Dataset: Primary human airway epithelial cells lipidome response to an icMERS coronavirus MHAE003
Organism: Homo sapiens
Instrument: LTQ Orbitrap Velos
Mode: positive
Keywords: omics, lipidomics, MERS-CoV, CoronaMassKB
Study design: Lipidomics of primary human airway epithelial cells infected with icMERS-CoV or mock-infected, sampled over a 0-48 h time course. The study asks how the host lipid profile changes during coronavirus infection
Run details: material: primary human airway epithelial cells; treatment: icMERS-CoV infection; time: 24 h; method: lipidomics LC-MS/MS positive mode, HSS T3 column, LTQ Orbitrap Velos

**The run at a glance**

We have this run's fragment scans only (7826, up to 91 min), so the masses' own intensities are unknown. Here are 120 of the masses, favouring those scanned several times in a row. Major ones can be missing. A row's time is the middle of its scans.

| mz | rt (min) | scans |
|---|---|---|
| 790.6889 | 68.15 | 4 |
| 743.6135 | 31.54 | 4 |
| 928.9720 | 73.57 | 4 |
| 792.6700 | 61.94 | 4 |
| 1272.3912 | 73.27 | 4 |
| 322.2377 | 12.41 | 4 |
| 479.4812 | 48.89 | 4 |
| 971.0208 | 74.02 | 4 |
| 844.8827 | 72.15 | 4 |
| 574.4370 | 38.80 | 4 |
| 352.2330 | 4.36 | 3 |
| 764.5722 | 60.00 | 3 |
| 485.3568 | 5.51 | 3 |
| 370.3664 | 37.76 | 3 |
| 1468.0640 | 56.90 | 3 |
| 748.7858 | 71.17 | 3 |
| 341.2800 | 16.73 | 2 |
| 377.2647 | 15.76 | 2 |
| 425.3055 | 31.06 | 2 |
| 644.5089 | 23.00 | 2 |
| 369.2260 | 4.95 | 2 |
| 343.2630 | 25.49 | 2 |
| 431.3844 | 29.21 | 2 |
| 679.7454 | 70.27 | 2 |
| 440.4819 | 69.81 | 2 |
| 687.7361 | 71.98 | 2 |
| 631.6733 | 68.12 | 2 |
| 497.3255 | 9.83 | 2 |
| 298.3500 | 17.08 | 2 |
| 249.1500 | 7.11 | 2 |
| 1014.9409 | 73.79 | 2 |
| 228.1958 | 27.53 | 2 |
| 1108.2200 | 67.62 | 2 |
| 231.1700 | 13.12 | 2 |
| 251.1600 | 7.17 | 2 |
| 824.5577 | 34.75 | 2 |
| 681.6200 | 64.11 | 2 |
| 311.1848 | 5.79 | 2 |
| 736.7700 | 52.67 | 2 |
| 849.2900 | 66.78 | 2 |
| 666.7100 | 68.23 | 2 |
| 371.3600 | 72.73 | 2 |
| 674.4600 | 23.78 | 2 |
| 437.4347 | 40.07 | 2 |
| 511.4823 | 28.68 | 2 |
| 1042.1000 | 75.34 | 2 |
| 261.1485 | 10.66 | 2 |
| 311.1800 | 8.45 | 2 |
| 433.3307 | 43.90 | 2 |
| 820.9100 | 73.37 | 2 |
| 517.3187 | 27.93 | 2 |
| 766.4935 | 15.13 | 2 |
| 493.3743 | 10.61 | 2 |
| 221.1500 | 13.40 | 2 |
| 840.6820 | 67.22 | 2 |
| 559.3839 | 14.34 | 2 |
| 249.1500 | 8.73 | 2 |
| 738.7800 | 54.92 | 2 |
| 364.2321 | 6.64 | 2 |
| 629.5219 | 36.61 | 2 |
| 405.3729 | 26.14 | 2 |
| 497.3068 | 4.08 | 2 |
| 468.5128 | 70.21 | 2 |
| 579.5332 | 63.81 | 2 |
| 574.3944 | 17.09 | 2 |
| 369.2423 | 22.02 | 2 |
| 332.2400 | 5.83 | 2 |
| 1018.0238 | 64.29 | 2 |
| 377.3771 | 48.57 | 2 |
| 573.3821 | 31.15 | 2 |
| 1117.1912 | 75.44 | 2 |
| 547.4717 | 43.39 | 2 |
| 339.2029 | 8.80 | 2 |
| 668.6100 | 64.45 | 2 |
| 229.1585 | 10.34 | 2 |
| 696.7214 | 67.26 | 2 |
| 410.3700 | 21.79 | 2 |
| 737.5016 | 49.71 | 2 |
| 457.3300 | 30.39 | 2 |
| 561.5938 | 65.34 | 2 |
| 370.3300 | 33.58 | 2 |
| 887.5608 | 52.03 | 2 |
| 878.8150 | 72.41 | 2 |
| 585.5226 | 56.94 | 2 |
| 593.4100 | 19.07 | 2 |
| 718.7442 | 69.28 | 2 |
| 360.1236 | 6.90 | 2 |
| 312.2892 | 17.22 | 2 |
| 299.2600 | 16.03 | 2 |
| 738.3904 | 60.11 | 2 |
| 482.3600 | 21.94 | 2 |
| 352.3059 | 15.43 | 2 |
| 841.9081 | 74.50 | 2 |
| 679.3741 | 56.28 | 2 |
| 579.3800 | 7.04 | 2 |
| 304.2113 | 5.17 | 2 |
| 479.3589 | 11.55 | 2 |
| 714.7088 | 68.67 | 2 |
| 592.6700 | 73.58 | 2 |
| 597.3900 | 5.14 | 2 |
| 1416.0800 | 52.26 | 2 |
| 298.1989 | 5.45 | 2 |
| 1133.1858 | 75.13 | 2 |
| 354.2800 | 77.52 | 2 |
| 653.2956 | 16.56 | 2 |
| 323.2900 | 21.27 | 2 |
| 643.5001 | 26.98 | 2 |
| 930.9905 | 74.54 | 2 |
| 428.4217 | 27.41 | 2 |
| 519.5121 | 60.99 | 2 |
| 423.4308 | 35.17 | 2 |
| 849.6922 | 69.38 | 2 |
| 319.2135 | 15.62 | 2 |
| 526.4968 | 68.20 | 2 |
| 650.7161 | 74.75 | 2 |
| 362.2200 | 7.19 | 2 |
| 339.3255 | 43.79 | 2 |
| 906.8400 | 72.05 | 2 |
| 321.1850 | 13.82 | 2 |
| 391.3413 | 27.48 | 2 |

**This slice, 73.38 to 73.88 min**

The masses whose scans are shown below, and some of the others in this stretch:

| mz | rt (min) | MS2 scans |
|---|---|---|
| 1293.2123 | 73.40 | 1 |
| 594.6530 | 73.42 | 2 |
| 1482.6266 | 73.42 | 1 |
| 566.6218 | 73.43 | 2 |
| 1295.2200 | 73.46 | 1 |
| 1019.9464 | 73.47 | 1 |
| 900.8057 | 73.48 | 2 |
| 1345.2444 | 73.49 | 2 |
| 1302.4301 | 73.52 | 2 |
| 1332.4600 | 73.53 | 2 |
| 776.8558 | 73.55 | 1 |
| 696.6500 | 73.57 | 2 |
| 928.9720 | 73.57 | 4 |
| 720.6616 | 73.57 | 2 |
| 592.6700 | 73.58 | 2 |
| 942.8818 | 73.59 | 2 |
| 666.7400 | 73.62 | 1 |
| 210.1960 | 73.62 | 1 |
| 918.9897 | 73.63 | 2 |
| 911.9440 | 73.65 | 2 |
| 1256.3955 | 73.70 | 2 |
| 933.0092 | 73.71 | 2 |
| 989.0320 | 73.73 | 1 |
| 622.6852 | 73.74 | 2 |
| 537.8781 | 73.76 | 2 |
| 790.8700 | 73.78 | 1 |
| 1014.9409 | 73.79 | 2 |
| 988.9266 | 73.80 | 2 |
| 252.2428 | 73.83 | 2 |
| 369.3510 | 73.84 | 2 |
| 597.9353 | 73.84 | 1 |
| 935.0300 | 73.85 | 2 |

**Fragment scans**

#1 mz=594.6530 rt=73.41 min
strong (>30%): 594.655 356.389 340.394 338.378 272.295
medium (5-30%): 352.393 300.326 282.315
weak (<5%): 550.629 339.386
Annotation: Composition C40H84NO+; not identified further. Class: Organonitrogen compounds.
Assigned peaks:
  272.295 C17H38NO+
  282.315 C19H40N+
  300.326 C19H42NO+
  338.378 C23H48N+
  340.394 C23H50N+
  352.393 C24H50N+
  356.389 C23H50NO+
  550.629 C38H80N+ loss of C2H4O
  594.655 precursor

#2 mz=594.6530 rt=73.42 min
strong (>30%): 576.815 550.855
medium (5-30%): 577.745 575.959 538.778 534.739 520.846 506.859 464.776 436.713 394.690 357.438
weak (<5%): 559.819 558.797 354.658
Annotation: Composition C40H84NO+; not identified further. This scan alone may not settle the call.

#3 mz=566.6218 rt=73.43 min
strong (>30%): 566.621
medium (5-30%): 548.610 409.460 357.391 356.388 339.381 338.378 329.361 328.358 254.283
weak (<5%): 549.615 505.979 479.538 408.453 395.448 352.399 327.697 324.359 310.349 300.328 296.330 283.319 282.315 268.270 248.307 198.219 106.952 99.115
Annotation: Tentative composition C38H80NO+.

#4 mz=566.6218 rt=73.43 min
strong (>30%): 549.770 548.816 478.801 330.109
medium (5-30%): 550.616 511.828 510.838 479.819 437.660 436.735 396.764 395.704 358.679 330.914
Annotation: Reads as inorganic or metal-containing ion.

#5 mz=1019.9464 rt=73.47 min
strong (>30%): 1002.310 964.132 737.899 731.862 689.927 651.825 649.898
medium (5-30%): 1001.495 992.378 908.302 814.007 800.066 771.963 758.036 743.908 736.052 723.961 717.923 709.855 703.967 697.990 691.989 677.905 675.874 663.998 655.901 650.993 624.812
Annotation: Tentative composition C72H123O2+. This scan alone may not settle the call.

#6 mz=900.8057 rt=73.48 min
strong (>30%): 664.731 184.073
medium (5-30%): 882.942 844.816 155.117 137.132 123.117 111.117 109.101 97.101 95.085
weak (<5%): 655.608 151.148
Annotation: Low-mass fragments fit 123.117 C9H15+, 111.117 C8H15+, 109.101 C8H13+, 97.101 C7H13+, 95.085 C7H11+.

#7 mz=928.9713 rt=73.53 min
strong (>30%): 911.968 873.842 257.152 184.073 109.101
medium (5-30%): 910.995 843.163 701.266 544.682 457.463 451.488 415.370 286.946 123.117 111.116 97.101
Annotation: Low-mass fragments fit 123.117 C9H15+, 111.116 C8H15+, 109.101 C8H13+, 97.101 C7H13+.

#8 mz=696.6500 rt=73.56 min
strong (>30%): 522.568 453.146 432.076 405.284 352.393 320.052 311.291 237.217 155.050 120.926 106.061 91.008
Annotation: Tentative composition C43H86NO5+.

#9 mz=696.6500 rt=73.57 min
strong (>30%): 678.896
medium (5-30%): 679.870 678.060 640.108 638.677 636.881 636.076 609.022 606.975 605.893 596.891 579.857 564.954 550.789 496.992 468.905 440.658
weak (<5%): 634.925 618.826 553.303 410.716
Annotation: Tentative composition C43H86NO5+. This scan alone may not settle the call.

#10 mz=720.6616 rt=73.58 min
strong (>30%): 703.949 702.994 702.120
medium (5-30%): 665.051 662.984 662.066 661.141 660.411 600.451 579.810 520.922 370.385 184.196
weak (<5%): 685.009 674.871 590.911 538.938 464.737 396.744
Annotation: Tentative composition C49H86NO2+. This scan alone may not settle the call.

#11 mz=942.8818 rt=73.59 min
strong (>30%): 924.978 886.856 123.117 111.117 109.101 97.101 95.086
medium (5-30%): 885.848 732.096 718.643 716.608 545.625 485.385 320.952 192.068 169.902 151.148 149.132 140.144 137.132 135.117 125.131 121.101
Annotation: Ion C61H116NO5+, likely [M+H]+ of C61H115NO5; structure open. This scan alone may not settle the call.
Assigned peaks:
  95.086 C7H11+
  97.101 C7H13+
  109.101 C8H13+
  111.117 C8H15+
  121.101 C9H13+
  123.117 C9H15+
  135.117 C10H15+
  137.132 C10H17+
  140.144 C9H18N+
  149.132 C11H17+
  151.148 C11H19+
  485.385 C31H51NO3+•
  718.643 C46H86O5+•
  885.848 C58H111NO4+•
  886.856 C58H112NO4+ loss of C3H4O
Possible structures for C61H115NO5 [M+H]+ (probability):
  CCCCC=CCC=CCCCCCCCC(=O)OCCCCCCC=CCCCCCCCCCC(=O)NC(CO)C(O)CCCCCCCCCCCCCCCCCCCCCCC: 0.03
  CCCCCCC=CCC=CCCCCCCCC(=O)OCCCCCCCCCC=CCCCCCCCC(=O)NC(CO)C(O)CCCCCCCCCCCCCCCCCCCC: 0.03
  CCCCCC=CCC=CCCCCCCCC(=O)OCCCCCCC=CCCCCCCCCCC(=O)NC(CO)C(O)CCCCCCCCCCCCCCCCCCCCCC: 0.03
  CCCCCCC=CCC=CCCCCCCCC(=O)OCCCCCCC=CCCCCCCCCCC(=O)NC(CO)C(O)CCCCCCCCCCCCCCCCCCCCC: 0.03
  CCCCCCC=CCC=CCCCCCCCC(=O)OCCCCCCCCCCCC=CCCCCCCCC(=O)NC(CO)C(O)CCCCCCCCCCCCCCCCCC: 0.03
  none of these: 0.85

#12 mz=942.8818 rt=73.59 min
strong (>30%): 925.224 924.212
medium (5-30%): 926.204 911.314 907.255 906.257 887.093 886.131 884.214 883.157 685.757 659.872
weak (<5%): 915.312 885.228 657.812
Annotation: Tentative composition C61H116NO5+. This scan alone may not settle the call.

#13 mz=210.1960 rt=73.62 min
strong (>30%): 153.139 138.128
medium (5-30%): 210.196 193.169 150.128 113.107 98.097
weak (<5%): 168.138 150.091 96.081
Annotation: Ion C12H24N3+, likely [M+H]+ of C12H23N3; structure open.
Assigned peaks:
  96.081 C6H10N+ loss of C6H14N2
  98.097 C6H12N+ loss of C6H12N2
  113.107 C6H13N2+ loss of C6H11N
  138.128 C9H16N+ loss of C3H8N2
  150.128 C10H16N+ loss of C2H8N2
  153.139 C9H17N2+ loss of C3H7N
  193.169 C12H21N2+ loss of NH3
  210.196 precursor

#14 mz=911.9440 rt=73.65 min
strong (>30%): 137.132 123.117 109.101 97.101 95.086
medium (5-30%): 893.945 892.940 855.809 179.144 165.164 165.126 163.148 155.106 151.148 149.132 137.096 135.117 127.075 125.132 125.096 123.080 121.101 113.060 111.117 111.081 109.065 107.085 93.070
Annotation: Low-mass fragments fit 165.164 C12H21+, 163.148 C12H19+, 151.148 C11H19+, 149.132 C11H17+, 137.132 C10H17+, 135.117 C10H15+, 125.132 C9H17+, 123.117 C9H15+, 121.101 C9H13+, 111.117 C8H15+, 109.101 C8H13+, 109.065 C7H9O+, 107.085 C8H11+, 97.101 C7H13+, 95.086 C7H11+, 93.070 C7H9+.

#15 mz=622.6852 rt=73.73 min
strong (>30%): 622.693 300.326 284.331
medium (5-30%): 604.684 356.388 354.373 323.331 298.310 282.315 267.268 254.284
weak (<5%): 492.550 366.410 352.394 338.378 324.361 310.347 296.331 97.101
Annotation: Ranked ion formulas (unconfirmed): C42H88NO+, score 0.79. If C42H88NO+: assigned ions: 492.550 C34H70N+, 366.410 C25H52N+, 356.388 C23H50NO+, 354.373 C23H48NO+, 352.394 C24H50N+, 338.378 C23H48N+, 324.361 C22H46N+, 323.331 C22H43O+, 310.347 C21H44N+, 300.326 C19H42NO+, 298.310 C19H40NO+, 296.331 C20H42N+, 284.331 C19H42N+, 282.315 C19H40N+, 267.268 C18H35O+, 254.284 C17H36N+, 97.101 C7H13+.

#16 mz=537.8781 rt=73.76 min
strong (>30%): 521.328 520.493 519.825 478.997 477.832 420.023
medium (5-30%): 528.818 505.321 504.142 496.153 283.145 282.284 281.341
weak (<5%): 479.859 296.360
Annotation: Reads as inorganic or metal-containing ion. This scan alone may not settle the call.

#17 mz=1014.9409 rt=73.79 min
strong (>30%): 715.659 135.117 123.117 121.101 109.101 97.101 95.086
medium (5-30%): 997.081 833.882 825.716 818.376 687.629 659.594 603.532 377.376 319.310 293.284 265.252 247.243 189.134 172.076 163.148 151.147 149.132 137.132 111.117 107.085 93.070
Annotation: [M+NH4]+ of TG 62:3, C65H120O6 (rule-based lipid annotation). Sum composition; the individual chains are not resolved.
Assigned peaks:
  93.070 C7H9+
  95.086 C7H11+
  97.101 C7H13+
  107.085 C8H11+
  109.101 C8H13+
  111.117 C8H15+
  121.101 C9H13+
  123.117 C9H15+
  135.117 C10H15+
  137.132 C10H17+
  149.132 C11H17+
  151.147 C11H19+
  163.148 C12H19+
  172.076 C11H10NO+
  247.243 C18H31+
  265.252 C18H33O+
  293.284 C20H37O+
  377.376 C26H49O+
  603.532 C39H71O4+
  659.594 C43H79O4+
  687.629 C45H83O4+
  715.659 C47H87O4+
  833.882 C60H113+ loss of C5H11NO6

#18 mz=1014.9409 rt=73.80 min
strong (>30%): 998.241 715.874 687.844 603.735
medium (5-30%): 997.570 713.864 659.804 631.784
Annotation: Tentative composition C65H124NO6+.

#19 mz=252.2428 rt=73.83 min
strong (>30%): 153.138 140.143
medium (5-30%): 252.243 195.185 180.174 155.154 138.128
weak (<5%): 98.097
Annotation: Ion C15H30N3+, likely [M+H]+ of C15H29N3; structure open.
Assigned peaks:
  98.097 C6H12N+ loss of C9H18N2
  138.128 C9H16N+ loss of C6H14N2
  140.143 C9H18N+ loss of C6H12N2
  153.138 C9H17N2+ loss of C6H13N
  155.154 C9H19N2+ loss of C6H11N
  180.174 C12H22N+ loss of C3H8N2
  195.185 C12H23N2+ loss of C3H7N
  252.243 precursor

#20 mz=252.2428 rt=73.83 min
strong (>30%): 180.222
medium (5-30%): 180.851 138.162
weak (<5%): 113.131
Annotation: Composition C15H30N3+; not identified further. This scan alone may not settle the call. Some main peaks are unassigned, so the spectrum may be mixed.

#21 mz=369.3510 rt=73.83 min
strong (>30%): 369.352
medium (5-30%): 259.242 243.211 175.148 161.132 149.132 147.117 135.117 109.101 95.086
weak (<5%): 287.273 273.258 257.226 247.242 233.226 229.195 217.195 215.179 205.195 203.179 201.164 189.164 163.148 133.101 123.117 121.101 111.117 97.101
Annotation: Composition C27H45+; not identified further. Class: Steroids and steroid derivatives.
Assigned peaks:
  95.086 C7H11+
  97.101 C7H13+
  109.101 C8H13+
  111.117 C8H15+
  121.101 C9H13+
  123.117 C9H15+
  133.101 C10H13+
  135.117 C10H15+
  147.117 C11H15+
  149.132 C11H17+
  161.132 C12H17+
  163.148 C12H19+
  175.148 C13H19+ loss of C14H26
  189.164 C14H21+ loss of C13H24
  201.164 C15H21+ loss of C12H24
  203.179 C15H23+ loss of C12H22
  205.195 C15H25+ loss of C12H20
  215.179 C16H23+ loss of C11H22
  217.195 C16H25+ loss of C11H20
  229.195 C17H25+ loss of C10H20
  233.226 C17H29+ loss of C10H16
  243.211 C18H27+ loss of C9H18
  247.242 C18H31+ loss of C9H14
  257.226 C19H29+ loss of C8H16
  259.242 C19H31+ loss of C8H14
  273.258 C20H33+ loss of C7H12
  287.273 C21H35+ loss of C6H10
  369.352 precursor

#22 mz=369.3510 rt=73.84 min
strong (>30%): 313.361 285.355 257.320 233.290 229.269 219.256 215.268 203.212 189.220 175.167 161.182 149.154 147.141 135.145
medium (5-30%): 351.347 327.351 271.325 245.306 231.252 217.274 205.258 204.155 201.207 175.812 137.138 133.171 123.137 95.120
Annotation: Composition C27H45+; not identified further. This scan alone may not settle the call. Some main peaks are unassigned, so the spectrum may be mixed.

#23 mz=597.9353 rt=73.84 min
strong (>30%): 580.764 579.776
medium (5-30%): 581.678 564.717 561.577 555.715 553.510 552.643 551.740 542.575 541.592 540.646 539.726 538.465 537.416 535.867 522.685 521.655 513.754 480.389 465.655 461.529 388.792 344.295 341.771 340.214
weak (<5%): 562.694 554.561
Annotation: Reads as inorganic or metal-containing ion.

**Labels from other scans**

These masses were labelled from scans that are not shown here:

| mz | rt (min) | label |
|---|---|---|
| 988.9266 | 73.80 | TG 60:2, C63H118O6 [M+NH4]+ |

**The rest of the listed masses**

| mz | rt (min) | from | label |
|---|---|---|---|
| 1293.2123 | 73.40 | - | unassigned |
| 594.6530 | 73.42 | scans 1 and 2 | C40H84NO+ |
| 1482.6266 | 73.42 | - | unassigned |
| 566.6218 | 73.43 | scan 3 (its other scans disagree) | tentatively C38H80NO+ |
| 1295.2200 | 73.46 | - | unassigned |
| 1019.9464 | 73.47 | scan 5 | tentatively C72H123O2+ |
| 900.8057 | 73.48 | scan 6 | unassigned |
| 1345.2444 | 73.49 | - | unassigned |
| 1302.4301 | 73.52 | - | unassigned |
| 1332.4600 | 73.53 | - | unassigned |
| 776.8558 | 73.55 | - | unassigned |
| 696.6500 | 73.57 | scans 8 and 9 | tentatively C43H86NO5+ |
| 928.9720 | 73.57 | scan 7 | unassigned |
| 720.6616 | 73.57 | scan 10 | tentatively C49H86NO2+ |
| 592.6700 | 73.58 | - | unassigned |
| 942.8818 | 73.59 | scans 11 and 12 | probably C61H115NO5 [M+H]+ |
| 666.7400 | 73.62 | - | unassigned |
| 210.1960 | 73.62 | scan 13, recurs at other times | probably C12H23N3 [M+H]+ (perhaps background, or a peak's tail) |
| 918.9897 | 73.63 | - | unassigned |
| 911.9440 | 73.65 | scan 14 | unassigned |
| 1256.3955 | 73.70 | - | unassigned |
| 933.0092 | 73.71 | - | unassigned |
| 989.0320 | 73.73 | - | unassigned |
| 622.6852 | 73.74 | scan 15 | unassigned |
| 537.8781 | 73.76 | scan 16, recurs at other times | probably an inorganic or metal-containing ion (perhaps background, or a peak's tail) |
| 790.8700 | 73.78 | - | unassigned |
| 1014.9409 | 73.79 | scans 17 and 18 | TG 62:3, C65H120O6 [M+NH4]+ |
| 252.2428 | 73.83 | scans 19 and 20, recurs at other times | probably C15H29N3 [M+H]+ (perhaps background, or a peak's tail) |
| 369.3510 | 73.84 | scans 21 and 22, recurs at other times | C27H45+ (perhaps background, or a peak's tail) |
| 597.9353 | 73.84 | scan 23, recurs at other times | probably an inorganic or metal-containing ion (perhaps background, or a peak's tail) |
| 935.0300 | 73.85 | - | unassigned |